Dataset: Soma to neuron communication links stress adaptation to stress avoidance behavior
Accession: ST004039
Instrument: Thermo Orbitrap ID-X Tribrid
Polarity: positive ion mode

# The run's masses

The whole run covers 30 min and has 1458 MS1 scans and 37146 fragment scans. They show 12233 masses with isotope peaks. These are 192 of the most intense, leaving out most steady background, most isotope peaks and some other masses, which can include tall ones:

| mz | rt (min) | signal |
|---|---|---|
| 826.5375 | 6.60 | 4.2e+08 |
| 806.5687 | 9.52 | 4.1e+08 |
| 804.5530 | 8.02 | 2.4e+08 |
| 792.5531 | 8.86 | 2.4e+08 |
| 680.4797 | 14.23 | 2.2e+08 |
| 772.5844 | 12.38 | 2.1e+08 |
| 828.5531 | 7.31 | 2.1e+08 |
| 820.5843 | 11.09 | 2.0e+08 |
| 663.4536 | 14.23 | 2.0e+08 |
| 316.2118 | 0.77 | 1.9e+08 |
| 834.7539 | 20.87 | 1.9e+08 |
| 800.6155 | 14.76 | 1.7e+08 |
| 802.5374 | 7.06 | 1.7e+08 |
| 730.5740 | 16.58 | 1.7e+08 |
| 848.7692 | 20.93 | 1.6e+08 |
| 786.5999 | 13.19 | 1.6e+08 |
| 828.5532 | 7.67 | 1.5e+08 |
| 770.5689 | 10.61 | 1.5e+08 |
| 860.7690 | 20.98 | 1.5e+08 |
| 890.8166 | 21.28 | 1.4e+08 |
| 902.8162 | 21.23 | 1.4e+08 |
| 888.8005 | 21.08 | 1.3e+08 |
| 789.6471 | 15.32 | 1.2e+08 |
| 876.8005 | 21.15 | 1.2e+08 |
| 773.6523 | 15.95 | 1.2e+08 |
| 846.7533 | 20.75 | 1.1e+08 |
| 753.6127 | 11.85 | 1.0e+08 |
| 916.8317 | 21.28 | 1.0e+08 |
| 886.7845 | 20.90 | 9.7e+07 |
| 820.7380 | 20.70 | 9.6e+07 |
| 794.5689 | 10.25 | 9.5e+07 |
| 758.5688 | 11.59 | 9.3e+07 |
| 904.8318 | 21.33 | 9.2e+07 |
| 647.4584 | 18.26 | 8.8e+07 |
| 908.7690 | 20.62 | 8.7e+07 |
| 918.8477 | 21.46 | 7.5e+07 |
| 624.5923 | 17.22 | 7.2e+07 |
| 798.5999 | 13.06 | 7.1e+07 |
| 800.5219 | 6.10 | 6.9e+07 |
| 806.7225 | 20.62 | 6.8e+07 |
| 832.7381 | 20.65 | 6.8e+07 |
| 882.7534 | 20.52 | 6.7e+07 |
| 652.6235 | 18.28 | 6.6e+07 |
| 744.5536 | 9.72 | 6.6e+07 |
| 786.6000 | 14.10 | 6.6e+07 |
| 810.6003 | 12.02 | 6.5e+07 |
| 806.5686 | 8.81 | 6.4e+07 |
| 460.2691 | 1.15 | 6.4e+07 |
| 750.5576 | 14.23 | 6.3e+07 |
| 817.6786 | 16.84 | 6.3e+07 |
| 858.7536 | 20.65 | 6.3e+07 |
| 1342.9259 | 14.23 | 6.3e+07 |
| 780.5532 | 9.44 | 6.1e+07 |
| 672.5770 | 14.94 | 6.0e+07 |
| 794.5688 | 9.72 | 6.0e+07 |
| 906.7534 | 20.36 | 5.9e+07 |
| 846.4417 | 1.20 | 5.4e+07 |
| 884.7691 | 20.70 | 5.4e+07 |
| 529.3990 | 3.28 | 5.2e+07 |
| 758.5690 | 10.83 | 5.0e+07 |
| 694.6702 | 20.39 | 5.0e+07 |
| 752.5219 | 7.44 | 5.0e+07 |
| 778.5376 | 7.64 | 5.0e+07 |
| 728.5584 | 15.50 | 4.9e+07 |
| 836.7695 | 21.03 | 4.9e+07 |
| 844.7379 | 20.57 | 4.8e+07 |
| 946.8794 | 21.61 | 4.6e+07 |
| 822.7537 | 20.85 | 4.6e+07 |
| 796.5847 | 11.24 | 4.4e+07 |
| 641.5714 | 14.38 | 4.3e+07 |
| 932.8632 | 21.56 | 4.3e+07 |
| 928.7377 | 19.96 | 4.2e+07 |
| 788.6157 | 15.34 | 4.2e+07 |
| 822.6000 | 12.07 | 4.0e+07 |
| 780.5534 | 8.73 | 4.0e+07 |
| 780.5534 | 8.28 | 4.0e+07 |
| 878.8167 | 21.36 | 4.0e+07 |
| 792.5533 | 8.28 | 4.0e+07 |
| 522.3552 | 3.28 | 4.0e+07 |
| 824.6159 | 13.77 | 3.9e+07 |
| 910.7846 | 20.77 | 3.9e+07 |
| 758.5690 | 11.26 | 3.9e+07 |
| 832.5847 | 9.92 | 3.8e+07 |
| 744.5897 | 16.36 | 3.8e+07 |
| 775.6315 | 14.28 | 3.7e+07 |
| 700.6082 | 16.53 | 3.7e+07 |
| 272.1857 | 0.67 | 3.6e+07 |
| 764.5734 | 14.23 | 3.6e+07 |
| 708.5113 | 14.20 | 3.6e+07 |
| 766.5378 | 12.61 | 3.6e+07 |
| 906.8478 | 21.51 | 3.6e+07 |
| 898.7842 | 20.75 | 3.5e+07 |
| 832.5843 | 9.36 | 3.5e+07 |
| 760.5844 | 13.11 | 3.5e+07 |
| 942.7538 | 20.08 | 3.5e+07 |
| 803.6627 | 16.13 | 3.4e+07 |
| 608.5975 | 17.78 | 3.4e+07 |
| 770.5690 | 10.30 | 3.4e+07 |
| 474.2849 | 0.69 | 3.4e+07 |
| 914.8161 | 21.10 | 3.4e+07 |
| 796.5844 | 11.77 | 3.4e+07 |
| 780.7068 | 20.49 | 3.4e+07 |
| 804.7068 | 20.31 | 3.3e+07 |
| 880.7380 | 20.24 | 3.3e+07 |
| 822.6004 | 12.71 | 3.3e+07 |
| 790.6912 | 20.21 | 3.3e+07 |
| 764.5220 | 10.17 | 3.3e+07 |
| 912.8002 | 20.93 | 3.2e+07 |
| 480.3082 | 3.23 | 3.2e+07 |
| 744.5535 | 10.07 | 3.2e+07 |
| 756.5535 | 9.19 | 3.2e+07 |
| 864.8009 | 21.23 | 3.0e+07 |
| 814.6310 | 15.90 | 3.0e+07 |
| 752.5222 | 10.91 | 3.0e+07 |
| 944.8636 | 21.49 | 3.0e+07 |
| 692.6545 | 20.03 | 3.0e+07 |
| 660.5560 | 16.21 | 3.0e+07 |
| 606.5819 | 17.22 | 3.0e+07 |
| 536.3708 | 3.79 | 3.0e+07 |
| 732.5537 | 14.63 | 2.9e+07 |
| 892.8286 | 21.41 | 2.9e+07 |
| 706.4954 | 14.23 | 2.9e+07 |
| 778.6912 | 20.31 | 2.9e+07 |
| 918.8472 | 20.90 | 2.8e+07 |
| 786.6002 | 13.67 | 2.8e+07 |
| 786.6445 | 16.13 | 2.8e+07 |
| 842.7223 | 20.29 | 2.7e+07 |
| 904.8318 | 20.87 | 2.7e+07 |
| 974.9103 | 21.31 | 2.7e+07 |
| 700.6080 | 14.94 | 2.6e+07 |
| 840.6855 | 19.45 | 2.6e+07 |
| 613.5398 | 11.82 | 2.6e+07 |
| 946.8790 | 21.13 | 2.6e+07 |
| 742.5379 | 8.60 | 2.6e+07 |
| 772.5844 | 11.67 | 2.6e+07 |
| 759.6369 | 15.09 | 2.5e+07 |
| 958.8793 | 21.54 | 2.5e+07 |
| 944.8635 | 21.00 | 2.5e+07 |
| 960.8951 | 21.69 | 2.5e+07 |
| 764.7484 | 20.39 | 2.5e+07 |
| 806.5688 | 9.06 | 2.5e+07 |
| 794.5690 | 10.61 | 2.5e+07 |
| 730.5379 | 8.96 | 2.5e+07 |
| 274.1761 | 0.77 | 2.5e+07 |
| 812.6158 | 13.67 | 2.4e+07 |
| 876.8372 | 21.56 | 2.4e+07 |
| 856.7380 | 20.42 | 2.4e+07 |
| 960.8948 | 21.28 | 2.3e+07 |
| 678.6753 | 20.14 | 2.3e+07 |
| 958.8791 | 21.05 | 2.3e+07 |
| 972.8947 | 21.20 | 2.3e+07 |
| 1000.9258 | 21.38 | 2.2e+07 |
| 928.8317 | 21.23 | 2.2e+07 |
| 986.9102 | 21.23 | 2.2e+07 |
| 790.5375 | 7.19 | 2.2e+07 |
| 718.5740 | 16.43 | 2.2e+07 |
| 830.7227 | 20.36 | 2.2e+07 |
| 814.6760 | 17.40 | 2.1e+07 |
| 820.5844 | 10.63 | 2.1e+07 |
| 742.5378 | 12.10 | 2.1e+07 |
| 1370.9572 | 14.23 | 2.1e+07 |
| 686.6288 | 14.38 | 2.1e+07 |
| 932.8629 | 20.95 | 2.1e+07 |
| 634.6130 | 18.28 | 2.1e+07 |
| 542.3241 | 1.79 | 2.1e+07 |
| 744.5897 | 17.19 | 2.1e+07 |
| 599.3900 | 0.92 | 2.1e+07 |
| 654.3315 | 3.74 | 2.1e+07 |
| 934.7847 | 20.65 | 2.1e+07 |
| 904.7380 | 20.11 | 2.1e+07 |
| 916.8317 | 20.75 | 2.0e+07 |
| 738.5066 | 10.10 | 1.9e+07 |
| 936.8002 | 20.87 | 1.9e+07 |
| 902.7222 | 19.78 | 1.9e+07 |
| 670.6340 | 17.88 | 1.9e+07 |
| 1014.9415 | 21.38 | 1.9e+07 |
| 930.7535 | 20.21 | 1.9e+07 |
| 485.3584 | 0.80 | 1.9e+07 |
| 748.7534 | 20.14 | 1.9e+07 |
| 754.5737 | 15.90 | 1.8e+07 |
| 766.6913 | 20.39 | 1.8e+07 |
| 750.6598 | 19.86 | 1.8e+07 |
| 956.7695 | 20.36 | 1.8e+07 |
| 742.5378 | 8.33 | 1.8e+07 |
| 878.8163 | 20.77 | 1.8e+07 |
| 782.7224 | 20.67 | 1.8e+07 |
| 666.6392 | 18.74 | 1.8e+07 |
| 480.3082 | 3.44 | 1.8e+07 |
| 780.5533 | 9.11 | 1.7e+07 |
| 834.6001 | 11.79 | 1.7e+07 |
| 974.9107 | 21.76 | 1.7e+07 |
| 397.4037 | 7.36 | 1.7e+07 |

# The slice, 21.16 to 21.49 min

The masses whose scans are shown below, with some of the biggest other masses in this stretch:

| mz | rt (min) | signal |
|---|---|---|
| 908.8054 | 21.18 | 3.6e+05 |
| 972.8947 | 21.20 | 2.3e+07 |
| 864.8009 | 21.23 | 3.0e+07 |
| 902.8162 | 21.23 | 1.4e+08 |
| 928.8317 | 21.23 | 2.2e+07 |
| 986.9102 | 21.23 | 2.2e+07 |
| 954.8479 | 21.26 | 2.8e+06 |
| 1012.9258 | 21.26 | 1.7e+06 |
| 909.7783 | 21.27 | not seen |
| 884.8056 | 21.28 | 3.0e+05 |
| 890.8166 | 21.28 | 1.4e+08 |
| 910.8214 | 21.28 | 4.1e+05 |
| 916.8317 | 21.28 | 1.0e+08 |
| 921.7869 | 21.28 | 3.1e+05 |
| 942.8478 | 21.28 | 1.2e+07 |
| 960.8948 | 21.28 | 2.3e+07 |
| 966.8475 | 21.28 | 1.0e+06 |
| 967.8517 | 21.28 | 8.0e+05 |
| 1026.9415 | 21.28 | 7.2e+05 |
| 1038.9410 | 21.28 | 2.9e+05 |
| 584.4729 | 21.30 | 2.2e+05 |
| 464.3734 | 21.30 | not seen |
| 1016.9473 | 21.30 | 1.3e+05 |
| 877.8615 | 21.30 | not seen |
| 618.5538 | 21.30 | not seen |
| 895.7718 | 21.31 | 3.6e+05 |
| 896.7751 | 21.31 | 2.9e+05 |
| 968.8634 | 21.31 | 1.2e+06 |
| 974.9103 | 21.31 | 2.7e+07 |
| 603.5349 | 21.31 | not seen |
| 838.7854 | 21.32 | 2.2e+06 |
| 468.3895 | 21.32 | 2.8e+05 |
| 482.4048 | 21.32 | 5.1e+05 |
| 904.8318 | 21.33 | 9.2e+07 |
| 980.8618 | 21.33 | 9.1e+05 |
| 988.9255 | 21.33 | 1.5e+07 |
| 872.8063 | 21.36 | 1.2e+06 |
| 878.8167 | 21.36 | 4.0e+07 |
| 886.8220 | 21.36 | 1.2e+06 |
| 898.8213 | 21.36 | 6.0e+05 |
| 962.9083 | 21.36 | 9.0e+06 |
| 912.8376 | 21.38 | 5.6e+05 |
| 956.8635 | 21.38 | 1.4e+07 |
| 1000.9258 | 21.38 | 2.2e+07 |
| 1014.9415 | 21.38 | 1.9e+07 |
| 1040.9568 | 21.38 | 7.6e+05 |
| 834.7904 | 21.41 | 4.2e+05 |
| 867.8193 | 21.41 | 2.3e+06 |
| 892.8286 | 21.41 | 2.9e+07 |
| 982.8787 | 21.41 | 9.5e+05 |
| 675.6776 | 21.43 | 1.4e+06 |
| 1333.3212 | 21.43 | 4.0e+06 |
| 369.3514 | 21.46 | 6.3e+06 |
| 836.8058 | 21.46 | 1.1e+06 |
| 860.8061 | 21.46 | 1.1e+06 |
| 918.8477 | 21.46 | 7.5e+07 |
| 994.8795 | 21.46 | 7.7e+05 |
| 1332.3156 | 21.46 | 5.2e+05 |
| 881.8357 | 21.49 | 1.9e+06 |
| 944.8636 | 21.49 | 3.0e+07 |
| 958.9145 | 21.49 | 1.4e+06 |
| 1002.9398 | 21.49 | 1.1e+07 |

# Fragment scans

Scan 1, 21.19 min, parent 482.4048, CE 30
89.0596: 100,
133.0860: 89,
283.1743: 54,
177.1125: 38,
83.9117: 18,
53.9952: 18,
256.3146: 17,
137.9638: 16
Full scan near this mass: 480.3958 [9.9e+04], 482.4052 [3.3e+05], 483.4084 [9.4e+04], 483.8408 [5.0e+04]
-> Ion C25H56NO7+, likely [M+NH4]+ of C25H52O7; structure open. Class: Organooxygen compounds.
Peak assignments:
- m/z 283.1743 C12H27O7+
Structure candidates for C25H52O7 [M+NH4]+, most likely first:
- CCCCCCCCCCCCCOCCOCCOCCOCCOCCOCCO: 0.28
- CCCCCCCCCCCC(C)OCCOCCOCCOCCOCCOCCO (in silico): 0.06
- something else: 0.66

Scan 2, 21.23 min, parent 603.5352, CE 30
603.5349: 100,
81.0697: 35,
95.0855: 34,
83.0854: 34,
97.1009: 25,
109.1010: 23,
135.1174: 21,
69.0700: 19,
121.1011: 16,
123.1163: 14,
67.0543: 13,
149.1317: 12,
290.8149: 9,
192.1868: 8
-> Best ion formula, uncertain: C39H71O4+.
Peak assignments:
- m/z 67.0543 C5H7+
- m/z 69.0700 C5H9+
- m/z 81.0697 C6H9+
- m/z 83.0854 C6H11+
- m/z 95.0855 C7H11+
- m/z 97.1009 C7H13+
- m/z 109.1010 C8H13+
- m/z 121.1011 C9H13+
- m/z 123.1163 C9H15+
- m/z 135.1174 C10H15+
- m/z 149.1317 C11H17+
- m/z 603.5349 C39H71O4+ precursor

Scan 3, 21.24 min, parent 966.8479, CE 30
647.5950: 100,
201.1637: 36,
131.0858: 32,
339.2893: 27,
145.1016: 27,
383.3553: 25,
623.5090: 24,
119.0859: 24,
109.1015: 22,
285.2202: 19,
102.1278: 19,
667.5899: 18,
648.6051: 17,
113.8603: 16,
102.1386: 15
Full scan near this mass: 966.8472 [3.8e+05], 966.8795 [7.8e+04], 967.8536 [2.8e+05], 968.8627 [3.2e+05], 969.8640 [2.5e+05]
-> The ion is C62H112NO6+. Class: Glycerolipids.
Peak assignments:
- m/z 109.1015 C8H13+
- m/z 119.0859 C9H11+
- m/z 131.0858 C10H11+
- m/z 145.1016 C11H13+
- m/z 201.1637 C15H21+
- m/z 285.2202 C20H29O+
- m/z 339.2893 C21H39O3+
- m/z 623.5090 C37H69NO6+•
- m/z 647.5950 C42H79O4+
- m/z 648.6051 C45H78NO+
- m/z 667.5899 C44H77NO3+•

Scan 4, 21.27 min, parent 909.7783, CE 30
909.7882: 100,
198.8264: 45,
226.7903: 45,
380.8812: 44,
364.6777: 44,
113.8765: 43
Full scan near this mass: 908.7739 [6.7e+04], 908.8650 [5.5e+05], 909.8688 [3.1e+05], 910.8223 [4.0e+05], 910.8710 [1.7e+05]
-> Best ion formula, uncertain: C57H104NaO6+. What was isolated is the M+2 isotope of that ion.

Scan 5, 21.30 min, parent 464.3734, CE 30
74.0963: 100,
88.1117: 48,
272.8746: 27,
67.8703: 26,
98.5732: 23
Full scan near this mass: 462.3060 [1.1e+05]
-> The ion is C28H50NO4+.
Peak assignments:
- m/z 74.0963 C4H12N+
- m/z 88.1117 C5H14N+

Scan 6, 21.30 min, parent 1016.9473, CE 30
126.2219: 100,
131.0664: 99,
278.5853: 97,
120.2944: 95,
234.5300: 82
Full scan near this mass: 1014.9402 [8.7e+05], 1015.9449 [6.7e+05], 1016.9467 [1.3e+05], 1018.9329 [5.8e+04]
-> Best ion formula, uncertain: C65H124NO6+. What was isolated is the M+2 isotope of that ion.

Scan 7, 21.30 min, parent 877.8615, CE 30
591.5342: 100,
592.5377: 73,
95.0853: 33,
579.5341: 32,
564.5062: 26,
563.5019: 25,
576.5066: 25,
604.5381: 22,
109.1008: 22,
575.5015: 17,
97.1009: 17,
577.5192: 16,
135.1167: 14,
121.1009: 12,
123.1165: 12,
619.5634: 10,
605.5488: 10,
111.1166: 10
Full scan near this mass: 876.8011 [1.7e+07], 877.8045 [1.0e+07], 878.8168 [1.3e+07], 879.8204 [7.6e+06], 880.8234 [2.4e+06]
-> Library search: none. No confident formula. Small ions: 135.1167 C10H15+, 123.1165 C9H15+, 121.1009 C9H13+, 111.1166 C8H15+, 109.1008 C8H13+, 97.1009 C7H13+, 95.0853 C7H11+.

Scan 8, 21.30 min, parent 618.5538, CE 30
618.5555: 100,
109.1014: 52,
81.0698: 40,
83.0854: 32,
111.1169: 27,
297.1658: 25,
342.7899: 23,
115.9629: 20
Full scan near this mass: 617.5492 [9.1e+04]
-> Best ion formula, uncertain: C40H73O4+.

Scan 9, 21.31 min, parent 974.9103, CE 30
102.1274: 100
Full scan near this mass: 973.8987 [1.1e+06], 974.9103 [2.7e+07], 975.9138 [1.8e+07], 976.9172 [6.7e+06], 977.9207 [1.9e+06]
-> Best ion formula, uncertain: C62H120NO6+.

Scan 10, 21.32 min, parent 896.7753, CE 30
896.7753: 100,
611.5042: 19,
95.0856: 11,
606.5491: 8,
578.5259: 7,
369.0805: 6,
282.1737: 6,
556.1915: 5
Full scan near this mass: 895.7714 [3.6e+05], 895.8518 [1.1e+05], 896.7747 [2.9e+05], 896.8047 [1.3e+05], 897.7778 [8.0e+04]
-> The ion is C56H104NaO6+. What was isolated is the M+1 isotope of that ion.

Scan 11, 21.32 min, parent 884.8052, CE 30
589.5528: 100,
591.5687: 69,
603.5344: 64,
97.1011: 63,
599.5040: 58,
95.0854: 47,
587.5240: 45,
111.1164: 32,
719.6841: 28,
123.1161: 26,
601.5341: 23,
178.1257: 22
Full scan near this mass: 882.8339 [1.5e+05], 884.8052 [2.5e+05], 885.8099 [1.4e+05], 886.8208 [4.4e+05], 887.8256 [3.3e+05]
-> Best ion formula, uncertain: C57H106NO5+.
Peak assignments:
- m/z 95.0854 C7H11+
- m/z 97.1011 C7H13+
- m/z 111.1164 C8H15+
- m/z 123.1161 C9H15+
- m/z 589.5528 C39H73O3+
- m/z 591.5687 C39H75O3+
- m/z 603.5344 C39H71O4+

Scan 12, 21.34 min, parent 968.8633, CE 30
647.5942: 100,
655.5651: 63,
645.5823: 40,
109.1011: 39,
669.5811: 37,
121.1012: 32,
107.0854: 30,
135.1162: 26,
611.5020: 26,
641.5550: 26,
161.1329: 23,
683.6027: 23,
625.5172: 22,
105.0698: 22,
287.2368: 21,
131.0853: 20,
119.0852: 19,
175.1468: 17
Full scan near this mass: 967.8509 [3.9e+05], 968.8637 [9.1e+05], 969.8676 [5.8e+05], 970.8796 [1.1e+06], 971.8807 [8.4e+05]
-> The ion is C62H114NO6+.
Peak assignments:
- m/z 105.0698 C8H9+
- m/z 107.0854 C8H11+
- m/z 109.1011 C8H13+
- m/z 119.0852 C9H11+
- m/z 121.1012 C9H13+
- m/z 131.0853 C10H11+
- m/z 135.1162 C10H15+
- m/z 161.1329 C12H17+
- m/z 175.1468 C13H19+
- m/z 287.2368 C20H31O+
- m/z 611.5020 C40H67O4+
- m/z 625.5172 C41H69O4+
- m/z 647.5942 C42H79O4+
- m/z 655.5651 C43H75O4+
- m/z 669.5811 C44H77O4+

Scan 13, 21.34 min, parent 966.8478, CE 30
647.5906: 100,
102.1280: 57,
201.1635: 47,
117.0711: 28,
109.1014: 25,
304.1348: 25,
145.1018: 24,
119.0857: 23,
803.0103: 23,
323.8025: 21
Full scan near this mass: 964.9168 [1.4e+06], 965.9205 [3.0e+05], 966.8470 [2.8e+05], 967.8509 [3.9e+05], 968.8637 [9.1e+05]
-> Best ion formula, uncertain: C62H112NO6+.

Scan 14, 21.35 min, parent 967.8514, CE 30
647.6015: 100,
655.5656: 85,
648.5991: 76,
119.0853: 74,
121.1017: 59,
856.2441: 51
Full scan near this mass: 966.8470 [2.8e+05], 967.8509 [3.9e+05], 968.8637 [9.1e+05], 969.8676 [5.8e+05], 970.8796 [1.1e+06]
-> Best ion formula, uncertain: C62H112NO6+. What was isolated is the M+1 isotope of that ion.

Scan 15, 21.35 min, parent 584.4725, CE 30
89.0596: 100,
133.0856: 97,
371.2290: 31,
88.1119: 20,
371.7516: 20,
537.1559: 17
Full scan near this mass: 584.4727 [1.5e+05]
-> The ion is C30H66NO9+.
Peak assignments:
- m/z 89.0596 C4H9O2+
- m/z 133.0856 C6H13O3+

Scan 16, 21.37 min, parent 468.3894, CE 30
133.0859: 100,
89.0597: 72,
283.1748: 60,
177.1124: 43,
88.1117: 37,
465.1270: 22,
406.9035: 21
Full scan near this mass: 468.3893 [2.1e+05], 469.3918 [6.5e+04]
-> Best ion formula, uncertain: C24H54NO7+.
Peak assignments:
- m/z 283.1748 C12H27O7+

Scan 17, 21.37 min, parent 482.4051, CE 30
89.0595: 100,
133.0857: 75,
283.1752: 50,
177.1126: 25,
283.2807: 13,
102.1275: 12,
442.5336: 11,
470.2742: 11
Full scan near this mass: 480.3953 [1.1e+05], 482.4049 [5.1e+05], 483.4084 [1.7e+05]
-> Ion C25H56NO7+, likely [M+NH4]+ of C25H52O7; structure open.
Peak assignments:
- m/z 283.1752 C12H27O7+
Structure candidates for C25H52O7 [M+NH4]+, most likely first:
- CCCCCCCCCCCCCOCCOCCOCCOCCOCCOCCO: 0.28
- CCCCCCCCCCCC(C)OCCOCCOCCOCCOCCOCCO (in silico): 0.06
- something else: 0.66

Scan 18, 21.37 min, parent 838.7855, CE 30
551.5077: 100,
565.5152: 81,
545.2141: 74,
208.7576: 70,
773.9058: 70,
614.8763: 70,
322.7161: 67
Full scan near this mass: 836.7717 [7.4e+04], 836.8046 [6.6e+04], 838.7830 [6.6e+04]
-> Best ion formula, uncertain: C52H104NO6+. Much of the strong signal is not assigned to this ion.

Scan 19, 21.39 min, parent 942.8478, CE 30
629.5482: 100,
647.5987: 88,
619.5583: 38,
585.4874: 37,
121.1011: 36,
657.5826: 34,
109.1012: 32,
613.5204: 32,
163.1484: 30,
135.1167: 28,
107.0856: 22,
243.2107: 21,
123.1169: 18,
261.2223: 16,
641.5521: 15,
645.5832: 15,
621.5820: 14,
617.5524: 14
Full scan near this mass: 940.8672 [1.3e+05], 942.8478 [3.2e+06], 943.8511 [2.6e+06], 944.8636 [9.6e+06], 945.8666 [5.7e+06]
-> Ion C60H112NO6+, likely [M+NH4]+ of C60H108O6; structure open.
Peak assignments:
- m/z 107.0856 C8H11+
- m/z 109.1012 C8H13+
- m/z 121.1011 C9H13+
- m/z 123.1169 C9H15+
- m/z 135.1167 C10H15+
- m/z 163.1484 C12H19+
- m/z 243.2107 C18H27+
- m/z 585.4874 C38H65O4+
- m/z 621.5820 C40H77O4+
- m/z 629.5482 C41H73O4+

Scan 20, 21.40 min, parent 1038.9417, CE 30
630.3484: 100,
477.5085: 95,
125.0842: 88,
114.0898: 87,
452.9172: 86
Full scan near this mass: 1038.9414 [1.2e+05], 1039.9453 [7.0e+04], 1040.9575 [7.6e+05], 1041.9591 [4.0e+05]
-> Best ion formula, uncertain: C67H124NO6+. This scan alone may not settle the call. Much of the strong signal is not assigned to this ion.

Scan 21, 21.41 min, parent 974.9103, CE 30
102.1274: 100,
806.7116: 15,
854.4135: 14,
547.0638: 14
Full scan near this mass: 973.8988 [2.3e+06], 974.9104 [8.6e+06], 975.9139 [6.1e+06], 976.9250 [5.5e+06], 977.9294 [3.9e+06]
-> Best ion formula, uncertain: C62H120NO6+.

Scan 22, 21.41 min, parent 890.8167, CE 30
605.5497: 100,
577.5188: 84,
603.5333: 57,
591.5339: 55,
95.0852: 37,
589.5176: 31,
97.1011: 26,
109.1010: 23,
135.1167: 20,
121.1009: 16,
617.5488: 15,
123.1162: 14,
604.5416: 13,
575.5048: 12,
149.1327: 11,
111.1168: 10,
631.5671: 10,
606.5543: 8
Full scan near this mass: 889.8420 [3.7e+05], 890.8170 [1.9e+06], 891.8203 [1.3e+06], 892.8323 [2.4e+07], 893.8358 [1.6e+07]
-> Level 3: TG 53:2 | C56H104O6 | [M+NH4]+.
Peak assignments:
- m/z 95.0852 C7H11+
- m/z 97.1011 C7H13+
- m/z 109.1010 C8H13+
- m/z 111.1168 C8H15+
- m/z 121.1009 C9H13+
- m/z 123.1162 C9H15+
- m/z 135.1167 C10H15+
- m/z 149.1327 C11H17+
- m/z 577.5188 C37H69O4+
- m/z 589.5176 C38H69O4+
- m/z 591.5339 C38H71O4+
- m/z 603.5333 C39H71O4+
- m/z 604.5416 C39H72O4+•
- m/z 605.5497 C39H73O4+
- m/z 617.5488 C40H73O4+

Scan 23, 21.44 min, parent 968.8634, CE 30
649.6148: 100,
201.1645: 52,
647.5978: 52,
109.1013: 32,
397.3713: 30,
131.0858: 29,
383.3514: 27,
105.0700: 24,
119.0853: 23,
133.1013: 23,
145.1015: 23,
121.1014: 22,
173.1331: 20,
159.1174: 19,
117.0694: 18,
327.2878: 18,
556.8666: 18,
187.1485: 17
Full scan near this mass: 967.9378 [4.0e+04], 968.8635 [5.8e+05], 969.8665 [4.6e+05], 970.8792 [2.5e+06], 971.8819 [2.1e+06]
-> The ion is C62H114NO6+.
Peak assignments:
- m/z 105.0700 C8H9+
- m/z 109.1013 C8H13+
- m/z 117.0694 C9H9+
- m/z 119.0853 C9H11+
- m/z 121.1014 C9H13+
- m/z 131.0858 C10H11+
- m/z 133.1013 C10H13+
- m/z 145.1015 C11H13+
- m/z 159.1174 C12H15+
- m/z 173.1331 C13H17+
- m/z 187.1485 C14H19+
- m/z 327.2878 C20H39O3+
- m/z 383.3514 C24H47O3+
- m/z 649.6148 C45H79NO+•

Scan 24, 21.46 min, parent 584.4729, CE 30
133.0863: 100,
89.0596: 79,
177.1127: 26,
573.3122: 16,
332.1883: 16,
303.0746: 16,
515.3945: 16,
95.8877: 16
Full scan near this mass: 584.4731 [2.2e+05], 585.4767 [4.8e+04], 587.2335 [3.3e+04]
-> [M+NH4]+ of C30H62O9; a weak lead is CCCCCCCCCCCCCCOCCOCCOCCOCCOCCOCCOCCOCCO or something close to it.
Peak assignments:
- m/z 89.0596 C4H9O2+
- m/z 133.0863 C6H13O3+
- m/z 177.1127 C8H17O4+

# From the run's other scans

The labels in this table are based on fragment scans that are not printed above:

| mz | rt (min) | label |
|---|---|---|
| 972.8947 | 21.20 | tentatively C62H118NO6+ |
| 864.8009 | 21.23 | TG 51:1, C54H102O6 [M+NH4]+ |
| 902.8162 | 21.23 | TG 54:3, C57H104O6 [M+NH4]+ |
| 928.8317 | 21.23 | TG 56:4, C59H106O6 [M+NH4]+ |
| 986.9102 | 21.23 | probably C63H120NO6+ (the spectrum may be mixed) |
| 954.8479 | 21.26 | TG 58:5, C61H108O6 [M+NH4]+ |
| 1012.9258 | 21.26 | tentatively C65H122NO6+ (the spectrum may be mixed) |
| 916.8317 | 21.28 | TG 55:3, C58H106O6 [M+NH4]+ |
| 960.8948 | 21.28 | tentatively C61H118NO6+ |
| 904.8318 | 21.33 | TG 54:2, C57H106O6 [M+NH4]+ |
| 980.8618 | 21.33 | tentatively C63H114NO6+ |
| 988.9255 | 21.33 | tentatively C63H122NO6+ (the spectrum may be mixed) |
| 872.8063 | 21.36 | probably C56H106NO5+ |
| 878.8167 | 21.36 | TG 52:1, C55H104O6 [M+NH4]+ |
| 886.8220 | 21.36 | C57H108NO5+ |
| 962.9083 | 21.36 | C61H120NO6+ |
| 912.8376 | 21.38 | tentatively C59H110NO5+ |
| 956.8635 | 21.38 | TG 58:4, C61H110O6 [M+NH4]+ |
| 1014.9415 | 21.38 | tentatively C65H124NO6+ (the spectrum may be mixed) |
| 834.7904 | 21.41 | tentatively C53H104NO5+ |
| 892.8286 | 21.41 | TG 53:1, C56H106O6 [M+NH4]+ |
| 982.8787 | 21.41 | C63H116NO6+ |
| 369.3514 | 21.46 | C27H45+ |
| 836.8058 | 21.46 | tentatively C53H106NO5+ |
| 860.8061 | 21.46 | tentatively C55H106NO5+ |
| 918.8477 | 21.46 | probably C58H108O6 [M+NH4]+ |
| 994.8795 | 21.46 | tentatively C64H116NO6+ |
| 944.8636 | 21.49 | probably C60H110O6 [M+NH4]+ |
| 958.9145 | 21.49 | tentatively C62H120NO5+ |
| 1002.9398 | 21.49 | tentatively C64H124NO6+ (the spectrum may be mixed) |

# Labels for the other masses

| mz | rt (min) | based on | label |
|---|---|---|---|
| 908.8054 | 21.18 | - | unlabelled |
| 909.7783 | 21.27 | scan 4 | perhaps an isotope peak of C57H104NaO6+ (not in the survey scan, so doubtful) |
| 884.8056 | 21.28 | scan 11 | tentatively C57H106NO5+ |
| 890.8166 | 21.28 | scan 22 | TG 53:2, C56H104O6 [M+NH4]+ |
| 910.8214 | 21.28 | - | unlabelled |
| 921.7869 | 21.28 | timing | probably [M+Na]+ of the molecule that gives 916.8317 (TG 55:3) |
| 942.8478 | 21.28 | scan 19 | probably C60H108O6 [M+NH4]+ |
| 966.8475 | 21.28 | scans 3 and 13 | C62H112NO6+ |
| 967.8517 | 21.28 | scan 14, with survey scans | probably an isotope peak of 966.8475 |
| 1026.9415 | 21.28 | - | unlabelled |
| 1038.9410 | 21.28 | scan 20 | tentatively C67H124NO6+ (the spectrum may be mixed) |
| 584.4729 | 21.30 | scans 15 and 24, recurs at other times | tentatively CCCCCCCCCCCCCCOCCOCCOCCOCCOCCOCCOCCOCCO or an isomer, C30H62O9 [M+NH4]+, usually a lab contaminant (perhaps background, or a peak's tail) |
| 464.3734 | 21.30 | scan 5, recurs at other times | C28H50NO4+ (not in the survey scan, so doubtful) (perhaps background, or a peak's tail) |
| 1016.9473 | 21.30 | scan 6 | perhaps an isotope peak of C65H124NO6+ |
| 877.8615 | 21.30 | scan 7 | unlabelled |
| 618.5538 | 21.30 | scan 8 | perhaps an isotope peak of C40H73O4+ (not in the survey scan, so doubtful) |
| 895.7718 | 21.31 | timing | probably [M+Na]+ of the molecule that gives 890.8166 (TG 53:2) |
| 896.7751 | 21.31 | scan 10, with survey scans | probably an isotope peak of 895.7718 |
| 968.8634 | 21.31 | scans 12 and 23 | C62H114NO6+ |
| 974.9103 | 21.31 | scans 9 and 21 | tentatively C62H120NO6+ |
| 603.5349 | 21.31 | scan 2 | tentatively C39H71O4+ (not in the survey scan, so doubtful) |
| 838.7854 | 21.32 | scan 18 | tentatively C52H104NO6+ (the spectrum may be mixed) |
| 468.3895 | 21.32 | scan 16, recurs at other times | tentatively C24H54NO7+ (perhaps background, or a peak's tail) |
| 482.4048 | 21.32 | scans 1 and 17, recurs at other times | probably C25H52O7 [M+NH4]+ (perhaps background, or a peak's tail) |
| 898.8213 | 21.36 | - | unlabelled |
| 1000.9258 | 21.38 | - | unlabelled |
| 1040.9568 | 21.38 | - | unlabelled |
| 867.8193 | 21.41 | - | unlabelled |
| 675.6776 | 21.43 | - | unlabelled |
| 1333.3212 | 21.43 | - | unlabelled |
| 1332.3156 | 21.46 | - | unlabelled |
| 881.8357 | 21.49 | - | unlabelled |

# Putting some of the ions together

- At 21.28 min, 2 masses probably come from one molecule, TG 53:2 (C56H104O6): 890.8166 [M+NH4]+ and 895.7718 [M+Na]+.
- At 21.28 min, 2 masses probably come from one molecule, TG 55:3 (C58H106O6): 916.8317 [M+NH4]+ and 921.7869 [M+Na]+.